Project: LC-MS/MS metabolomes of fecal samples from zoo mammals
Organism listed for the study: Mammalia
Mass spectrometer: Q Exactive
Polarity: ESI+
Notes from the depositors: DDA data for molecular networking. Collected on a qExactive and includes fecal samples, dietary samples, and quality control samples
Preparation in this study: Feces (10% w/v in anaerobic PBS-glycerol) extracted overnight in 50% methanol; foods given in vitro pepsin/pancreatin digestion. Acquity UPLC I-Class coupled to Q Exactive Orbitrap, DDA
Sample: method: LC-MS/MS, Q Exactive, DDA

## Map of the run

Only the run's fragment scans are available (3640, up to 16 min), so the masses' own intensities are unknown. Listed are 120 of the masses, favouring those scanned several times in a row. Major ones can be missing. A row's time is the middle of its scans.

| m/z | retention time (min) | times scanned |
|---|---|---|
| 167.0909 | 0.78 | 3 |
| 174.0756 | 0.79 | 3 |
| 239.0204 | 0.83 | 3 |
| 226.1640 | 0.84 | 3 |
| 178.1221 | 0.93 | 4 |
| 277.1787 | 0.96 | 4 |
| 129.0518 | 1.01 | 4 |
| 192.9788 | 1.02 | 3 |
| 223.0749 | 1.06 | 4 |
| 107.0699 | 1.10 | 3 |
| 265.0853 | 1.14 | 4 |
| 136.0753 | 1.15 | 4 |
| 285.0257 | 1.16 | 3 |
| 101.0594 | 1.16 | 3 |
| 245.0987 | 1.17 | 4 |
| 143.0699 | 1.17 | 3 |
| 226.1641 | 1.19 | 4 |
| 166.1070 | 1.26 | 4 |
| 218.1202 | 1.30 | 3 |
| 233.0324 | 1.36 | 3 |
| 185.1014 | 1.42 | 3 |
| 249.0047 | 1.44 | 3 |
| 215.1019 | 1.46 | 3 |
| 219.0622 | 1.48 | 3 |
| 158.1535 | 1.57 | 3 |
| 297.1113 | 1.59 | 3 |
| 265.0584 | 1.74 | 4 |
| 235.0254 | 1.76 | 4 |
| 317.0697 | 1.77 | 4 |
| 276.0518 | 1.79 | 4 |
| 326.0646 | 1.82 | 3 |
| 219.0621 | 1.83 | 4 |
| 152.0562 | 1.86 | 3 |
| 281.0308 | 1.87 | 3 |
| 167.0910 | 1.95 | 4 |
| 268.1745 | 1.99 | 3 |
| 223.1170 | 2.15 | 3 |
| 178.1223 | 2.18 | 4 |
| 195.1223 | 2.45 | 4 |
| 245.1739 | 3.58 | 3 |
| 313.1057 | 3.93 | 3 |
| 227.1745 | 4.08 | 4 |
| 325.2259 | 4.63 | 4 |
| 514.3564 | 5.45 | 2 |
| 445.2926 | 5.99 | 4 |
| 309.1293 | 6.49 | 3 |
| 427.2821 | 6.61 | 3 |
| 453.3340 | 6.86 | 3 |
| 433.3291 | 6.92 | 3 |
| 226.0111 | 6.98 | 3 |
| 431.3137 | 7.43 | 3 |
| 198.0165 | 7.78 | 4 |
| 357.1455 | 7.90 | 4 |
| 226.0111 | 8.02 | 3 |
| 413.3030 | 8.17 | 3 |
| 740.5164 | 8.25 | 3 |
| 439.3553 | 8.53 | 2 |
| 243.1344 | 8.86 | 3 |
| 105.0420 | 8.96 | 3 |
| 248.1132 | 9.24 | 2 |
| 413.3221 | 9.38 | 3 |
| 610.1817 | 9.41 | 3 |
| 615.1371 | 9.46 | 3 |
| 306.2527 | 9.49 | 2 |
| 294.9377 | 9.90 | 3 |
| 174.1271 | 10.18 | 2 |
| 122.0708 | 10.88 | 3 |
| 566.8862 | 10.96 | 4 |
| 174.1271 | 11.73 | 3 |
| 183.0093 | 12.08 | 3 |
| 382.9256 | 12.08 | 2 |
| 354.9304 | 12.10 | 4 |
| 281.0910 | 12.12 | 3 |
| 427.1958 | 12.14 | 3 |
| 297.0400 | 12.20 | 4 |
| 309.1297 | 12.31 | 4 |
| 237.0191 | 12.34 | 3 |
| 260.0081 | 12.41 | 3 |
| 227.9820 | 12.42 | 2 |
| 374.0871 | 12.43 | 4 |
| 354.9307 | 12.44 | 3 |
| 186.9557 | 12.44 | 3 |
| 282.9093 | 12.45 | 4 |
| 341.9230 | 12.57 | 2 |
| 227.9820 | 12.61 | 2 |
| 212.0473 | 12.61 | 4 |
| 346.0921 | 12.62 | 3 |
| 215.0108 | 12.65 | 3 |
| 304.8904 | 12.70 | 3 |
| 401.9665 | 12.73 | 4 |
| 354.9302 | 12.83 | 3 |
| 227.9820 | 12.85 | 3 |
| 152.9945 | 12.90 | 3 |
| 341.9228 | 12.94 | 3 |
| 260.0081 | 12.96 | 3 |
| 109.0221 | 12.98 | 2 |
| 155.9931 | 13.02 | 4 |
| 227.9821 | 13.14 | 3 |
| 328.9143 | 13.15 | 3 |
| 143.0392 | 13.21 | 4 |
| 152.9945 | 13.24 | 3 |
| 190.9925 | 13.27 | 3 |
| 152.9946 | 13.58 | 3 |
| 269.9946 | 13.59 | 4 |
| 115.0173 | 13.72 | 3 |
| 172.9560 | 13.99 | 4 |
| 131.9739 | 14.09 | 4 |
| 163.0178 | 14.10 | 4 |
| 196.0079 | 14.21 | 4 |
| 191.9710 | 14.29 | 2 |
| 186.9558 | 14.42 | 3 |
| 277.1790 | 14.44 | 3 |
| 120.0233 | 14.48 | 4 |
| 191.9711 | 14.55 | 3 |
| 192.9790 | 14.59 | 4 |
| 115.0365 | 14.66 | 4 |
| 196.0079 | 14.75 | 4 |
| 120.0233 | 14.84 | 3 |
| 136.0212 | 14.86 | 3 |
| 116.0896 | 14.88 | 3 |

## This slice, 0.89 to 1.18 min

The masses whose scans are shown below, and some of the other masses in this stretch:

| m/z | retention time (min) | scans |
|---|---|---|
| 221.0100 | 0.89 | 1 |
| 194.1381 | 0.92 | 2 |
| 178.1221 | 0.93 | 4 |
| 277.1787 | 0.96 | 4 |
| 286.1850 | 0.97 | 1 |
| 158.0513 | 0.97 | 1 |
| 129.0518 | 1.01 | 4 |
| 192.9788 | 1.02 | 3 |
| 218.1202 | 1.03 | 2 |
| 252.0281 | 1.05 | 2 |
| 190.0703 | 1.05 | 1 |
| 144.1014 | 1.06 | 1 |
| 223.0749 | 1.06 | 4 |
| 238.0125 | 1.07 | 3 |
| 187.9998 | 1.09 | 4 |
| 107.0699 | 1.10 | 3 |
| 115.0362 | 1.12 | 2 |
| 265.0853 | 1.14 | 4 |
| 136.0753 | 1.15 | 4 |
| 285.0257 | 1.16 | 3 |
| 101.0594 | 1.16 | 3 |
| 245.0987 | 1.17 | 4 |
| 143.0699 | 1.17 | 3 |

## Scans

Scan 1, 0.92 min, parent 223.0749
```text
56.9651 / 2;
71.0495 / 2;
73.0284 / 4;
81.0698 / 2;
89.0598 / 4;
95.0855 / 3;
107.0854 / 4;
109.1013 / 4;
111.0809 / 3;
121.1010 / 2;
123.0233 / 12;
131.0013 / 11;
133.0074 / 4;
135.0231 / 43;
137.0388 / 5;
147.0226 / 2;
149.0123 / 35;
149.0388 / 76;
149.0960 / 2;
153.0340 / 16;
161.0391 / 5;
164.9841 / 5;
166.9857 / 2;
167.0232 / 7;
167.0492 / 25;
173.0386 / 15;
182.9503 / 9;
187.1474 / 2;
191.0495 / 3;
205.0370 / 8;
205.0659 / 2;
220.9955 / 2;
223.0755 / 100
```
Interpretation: Best ion formula, uncertain: C10H16NaO2S+. Another ion of the same compound would help confirm this.
Fragment ions:
  223.0755: C10H16NaO2S+ (precursor)
  191.0495: C9H12NaOS+ loss of CH4O
  167.0492: C7H12NaOS+ loss of C3H4O
  161.0391: C8H10NaS+ loss of C2H6O2
  153.0340: C6H10NaOS+ loss of C4H6O
  149.0388: C7H10NaS+ loss of C3H6O2
  137.0388: C6H10NaS+ loss of C4H6O2
  135.0231: C6H8NaS+ loss of C4H8O2
  133.0074: C6H6NaS+ loss of C4H10O2
  123.0233: C5H8NaS+ loss of C5H8O2
  111.0809: C7H11O+ loss of C3H5NaOS
  109.1013: C8H13+ loss of C2H3NaO2S
  107.0854: C8H11+ loss of C2H5NaO2S
  95.0855: C7H11+ loss of C3H5NaO2S
  73.0284: C3H5O2+ loss of C7H11NaS

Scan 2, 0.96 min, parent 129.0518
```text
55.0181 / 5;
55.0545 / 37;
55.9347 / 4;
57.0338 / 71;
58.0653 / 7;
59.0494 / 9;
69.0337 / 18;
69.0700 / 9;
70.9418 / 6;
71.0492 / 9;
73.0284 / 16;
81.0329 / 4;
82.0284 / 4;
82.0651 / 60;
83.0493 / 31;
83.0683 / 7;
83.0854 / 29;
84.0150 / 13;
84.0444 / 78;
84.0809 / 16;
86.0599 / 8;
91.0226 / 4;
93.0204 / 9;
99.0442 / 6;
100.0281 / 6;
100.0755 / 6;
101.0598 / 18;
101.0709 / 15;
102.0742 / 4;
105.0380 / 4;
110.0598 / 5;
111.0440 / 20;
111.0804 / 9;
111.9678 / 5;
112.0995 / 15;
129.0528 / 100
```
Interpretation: By mass alone: 84.0444 C4H6NO+, 82.0284 C4H4NO+, 73.0284 C3H5O2+, 59.0494 C3H7O+, 57.0338 C3H5O+, 55.0181 C3H3O+. Commonly read as 84.0444 (glutamate or glutamine fragment), though other structures fit.

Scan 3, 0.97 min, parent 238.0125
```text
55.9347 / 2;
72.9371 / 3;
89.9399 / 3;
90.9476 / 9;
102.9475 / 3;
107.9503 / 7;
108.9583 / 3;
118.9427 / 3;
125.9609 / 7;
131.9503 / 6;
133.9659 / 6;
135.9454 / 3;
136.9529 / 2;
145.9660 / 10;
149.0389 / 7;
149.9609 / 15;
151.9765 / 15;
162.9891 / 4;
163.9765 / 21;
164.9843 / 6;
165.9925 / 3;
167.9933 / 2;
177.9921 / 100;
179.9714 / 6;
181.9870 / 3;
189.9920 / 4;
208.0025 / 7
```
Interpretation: Reads as inorganic or metal-containing ion.

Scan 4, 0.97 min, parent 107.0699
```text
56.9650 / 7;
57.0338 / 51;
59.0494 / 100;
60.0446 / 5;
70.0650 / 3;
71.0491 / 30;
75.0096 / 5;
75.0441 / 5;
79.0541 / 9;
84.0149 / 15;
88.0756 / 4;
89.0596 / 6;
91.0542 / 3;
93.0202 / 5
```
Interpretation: Likely formula C4H10O3 ([M+H]+, ion C4H11O3+). Likely class: Organooxygen compounds.
Fragment ions:
  89.0596: C4H9O2+ loss of H2O
  75.0441: C3H7O2+ loss of CH4O
  71.0491: C4H7O+ loss of 2 H2O
  59.0494: C3H7O+ loss of CH4O2
  57.0338: C3H5O+
Structure candidates for C4H10O3 [M+H]+, most likely first:
  1-Deoxy-threitol, CC(O)C(O)CO: 0.44
  1,2,4-Butanetriol, OCCC(O)CO: 0.07
  2-(hydroxymethyl)propane-1,3-diol, OCC(CO)CO: 0.03
  none of these: 0.46

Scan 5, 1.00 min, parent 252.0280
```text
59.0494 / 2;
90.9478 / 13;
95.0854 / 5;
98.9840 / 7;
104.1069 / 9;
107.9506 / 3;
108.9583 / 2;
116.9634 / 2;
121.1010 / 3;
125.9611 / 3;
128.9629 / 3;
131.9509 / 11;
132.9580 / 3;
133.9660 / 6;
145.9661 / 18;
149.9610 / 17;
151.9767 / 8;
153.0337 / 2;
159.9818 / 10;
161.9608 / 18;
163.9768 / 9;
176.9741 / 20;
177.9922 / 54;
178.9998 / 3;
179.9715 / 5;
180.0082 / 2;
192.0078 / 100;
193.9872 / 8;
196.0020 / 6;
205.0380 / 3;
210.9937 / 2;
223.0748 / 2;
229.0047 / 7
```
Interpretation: Likely iron adduct ion: FeC7H16O6+.

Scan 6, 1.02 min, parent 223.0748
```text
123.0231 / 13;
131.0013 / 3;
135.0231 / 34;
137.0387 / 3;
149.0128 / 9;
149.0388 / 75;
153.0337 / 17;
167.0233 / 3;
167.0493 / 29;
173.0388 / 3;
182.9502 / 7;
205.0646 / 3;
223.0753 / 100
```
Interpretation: Best ion formula, uncertain: C10H16NaO2S+. Another ion of the same compound would help confirm this.
Fragment ions:
  223.0753: C10H16NaO2S+ (precursor)
  167.0493: C7H12NaOS+ loss of C3H4O
  153.0337: C6H10NaOS+ loss of C4H6O
  149.0388: C7H10NaS+ loss of C3H6O2
  137.0387: C6H10NaS+ loss of C4H6O2
  135.0231: C6H8NaS+ loss of C4H8O2
  123.0231: C5H8NaS+ loss of C5H8O2

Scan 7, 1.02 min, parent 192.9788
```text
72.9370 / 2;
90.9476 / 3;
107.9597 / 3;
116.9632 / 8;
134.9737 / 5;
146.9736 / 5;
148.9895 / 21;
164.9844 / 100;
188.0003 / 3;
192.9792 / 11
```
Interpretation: Reads as inorganic or metal-containing ion.

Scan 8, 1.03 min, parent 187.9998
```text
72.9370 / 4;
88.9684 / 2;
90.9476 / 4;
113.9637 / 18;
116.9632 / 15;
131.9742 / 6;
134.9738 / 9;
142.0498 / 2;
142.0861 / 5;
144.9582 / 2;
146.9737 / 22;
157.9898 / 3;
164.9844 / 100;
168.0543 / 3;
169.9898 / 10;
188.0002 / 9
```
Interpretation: Reads as inorganic or metal-containing ion.

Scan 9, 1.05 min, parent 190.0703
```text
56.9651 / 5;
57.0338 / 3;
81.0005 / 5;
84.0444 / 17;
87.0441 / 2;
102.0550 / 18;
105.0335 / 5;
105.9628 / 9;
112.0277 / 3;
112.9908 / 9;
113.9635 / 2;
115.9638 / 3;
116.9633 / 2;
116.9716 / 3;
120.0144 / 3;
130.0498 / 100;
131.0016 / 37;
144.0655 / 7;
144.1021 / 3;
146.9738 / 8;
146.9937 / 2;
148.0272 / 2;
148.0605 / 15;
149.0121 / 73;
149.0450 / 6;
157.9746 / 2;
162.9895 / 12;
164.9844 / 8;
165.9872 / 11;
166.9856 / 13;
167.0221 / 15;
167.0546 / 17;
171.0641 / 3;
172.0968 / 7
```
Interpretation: Composition C7H12NO5+; not identified further. This scan alone may not settle the call.

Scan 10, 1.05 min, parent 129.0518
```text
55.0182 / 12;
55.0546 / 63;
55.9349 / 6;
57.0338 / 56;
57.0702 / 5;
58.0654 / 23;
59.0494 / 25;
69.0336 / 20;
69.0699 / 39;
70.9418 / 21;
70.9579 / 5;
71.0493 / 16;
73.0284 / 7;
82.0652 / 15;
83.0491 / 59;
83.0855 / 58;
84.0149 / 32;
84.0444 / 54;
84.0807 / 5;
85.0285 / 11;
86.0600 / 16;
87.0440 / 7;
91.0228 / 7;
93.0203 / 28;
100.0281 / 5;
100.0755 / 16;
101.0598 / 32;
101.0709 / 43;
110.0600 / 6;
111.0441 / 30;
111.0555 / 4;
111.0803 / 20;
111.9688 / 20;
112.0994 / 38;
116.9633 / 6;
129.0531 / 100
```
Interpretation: Best ion formula, uncertain: C4H10NaO3+.

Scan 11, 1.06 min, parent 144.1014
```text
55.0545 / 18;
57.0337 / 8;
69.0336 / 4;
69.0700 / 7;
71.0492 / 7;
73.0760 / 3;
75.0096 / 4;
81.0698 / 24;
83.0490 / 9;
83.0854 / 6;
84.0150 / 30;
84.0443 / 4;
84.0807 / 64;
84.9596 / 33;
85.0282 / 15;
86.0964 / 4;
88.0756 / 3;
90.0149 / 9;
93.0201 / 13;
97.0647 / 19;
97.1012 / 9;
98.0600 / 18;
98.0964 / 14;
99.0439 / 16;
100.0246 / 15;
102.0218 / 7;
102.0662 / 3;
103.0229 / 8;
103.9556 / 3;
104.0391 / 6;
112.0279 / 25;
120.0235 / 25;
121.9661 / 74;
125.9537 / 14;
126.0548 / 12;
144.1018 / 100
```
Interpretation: Composition C7H14NO2+; not identified further.

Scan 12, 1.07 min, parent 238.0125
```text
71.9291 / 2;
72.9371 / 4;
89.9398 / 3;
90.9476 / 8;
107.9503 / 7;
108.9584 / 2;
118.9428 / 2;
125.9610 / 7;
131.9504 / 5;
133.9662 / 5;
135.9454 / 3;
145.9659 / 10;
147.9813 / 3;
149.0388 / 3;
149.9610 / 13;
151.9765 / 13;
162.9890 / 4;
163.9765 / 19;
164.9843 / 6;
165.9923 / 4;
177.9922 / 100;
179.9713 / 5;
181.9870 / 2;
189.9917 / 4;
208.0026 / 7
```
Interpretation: Reads as inorganic or metal-containing ion.

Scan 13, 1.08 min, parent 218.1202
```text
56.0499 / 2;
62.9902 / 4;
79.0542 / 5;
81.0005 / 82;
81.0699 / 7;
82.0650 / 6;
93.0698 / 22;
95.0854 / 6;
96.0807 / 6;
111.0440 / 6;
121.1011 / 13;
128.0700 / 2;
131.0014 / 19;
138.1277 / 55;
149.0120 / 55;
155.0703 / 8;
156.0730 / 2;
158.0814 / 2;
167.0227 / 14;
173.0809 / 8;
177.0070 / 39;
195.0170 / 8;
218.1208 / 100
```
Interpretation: Best ion formula, uncertain: C10H20NO2S+.
Fragment ions:
  218.1208: C10H20NO2S+ (precursor)
  138.1277: C9H16N+ loss of CH4O2S
  121.1011: C9H13+
  111.0440: C6H7O2+
  96.0807: C6H10N+ loss of C4H10O2S
  95.0854: C7H11+ loss of C3H9NO2S
  93.0698: C7H9+
  82.0650: C5H8N+ loss of C5H12O2S
  81.0699: C6H9+ loss of C4H11NO2S
  81.0005: CH5O2S+ loss of C9H15N
  79.0542: C6H7+
  62.9902: CH3OS+ loss of C9H17NO
Structure candidates for C10H19NO2S [M+H]+, most likely first:
  9-methylsulfonylnonanenitrile, CS(=O)(=O)CCCCCCCCC#N: 0.44
  none of these: 0.56

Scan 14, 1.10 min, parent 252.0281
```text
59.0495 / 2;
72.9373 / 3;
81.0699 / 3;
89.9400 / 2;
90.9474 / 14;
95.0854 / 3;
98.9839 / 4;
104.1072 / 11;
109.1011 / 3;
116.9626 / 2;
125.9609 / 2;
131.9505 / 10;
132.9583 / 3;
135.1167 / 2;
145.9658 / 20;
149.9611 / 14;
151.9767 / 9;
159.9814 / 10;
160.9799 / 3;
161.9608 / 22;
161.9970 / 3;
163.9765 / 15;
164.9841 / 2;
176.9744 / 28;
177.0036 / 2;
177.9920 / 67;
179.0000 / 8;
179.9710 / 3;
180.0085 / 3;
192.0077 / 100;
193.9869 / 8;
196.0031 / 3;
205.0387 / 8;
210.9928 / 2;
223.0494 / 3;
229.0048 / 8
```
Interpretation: Likely iron adduct ion: FeC7H16O6+.

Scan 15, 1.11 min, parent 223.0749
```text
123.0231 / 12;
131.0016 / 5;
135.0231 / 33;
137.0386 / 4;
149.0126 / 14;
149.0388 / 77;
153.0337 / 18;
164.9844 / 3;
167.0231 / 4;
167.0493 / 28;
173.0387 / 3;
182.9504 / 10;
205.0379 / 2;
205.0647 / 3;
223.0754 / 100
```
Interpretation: Best ion formula, uncertain: C10H16NaO2S+. Another ion of the same compound would help confirm this.
Fragment ions:
  223.0754: C10H16NaO2S+ (precursor)
  167.0493: C7H12NaOS+ loss of C3H4O
  153.0337: C6H10NaOS+ loss of C4H6O
  149.0388: C7H10NaS+ loss of C3H6O2
  137.0386: C6H10NaS+ loss of C4H6O2
  135.0231: C6H8NaS+ loss of C4H8O2
  123.0231: C5H8NaS+ loss of C5H8O2

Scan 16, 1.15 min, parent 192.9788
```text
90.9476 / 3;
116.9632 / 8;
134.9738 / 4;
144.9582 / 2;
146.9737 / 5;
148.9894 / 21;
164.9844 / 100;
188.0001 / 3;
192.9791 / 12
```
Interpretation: Reads as inorganic or metal-containing ion.

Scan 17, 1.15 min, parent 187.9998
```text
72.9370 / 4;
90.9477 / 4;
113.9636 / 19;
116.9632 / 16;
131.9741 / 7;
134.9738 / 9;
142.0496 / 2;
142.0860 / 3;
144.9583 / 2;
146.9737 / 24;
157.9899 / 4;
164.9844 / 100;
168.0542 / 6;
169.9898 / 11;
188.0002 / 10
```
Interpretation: Reads as inorganic or metal-containing ion.

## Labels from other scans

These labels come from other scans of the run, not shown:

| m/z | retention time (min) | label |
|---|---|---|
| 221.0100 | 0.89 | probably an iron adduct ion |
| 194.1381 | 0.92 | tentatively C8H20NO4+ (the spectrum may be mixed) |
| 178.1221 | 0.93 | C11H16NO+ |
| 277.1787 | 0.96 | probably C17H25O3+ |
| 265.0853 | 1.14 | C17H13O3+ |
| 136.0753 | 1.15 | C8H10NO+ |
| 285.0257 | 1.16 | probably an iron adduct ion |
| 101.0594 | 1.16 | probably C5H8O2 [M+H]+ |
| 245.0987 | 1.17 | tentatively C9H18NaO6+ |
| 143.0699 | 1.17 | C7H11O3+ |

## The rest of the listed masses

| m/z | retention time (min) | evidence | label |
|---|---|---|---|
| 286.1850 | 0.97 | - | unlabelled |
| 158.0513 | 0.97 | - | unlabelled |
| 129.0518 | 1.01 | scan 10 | tentatively C4H10NaO3+ |
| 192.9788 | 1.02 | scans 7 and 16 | probably an inorganic or metal-containing ion |
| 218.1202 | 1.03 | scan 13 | tentatively C10H20NO2S+ |
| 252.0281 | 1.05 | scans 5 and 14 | probably an iron adduct ion |
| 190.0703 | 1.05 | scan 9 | probably C7H12NO5+ |
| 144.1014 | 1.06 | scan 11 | probably C7H14NO2+ |
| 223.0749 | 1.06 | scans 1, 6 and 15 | tentatively C10H16NaO2S+ |
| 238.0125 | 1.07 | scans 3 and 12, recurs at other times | probably an inorganic or metal-containing ion (perhaps background, or a peak's tail) |
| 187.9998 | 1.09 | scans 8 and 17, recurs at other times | probably an inorganic or metal-containing ion (perhaps background, or a peak's tail) |
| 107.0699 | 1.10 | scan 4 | probably C4H10O3 [M+H]+ |
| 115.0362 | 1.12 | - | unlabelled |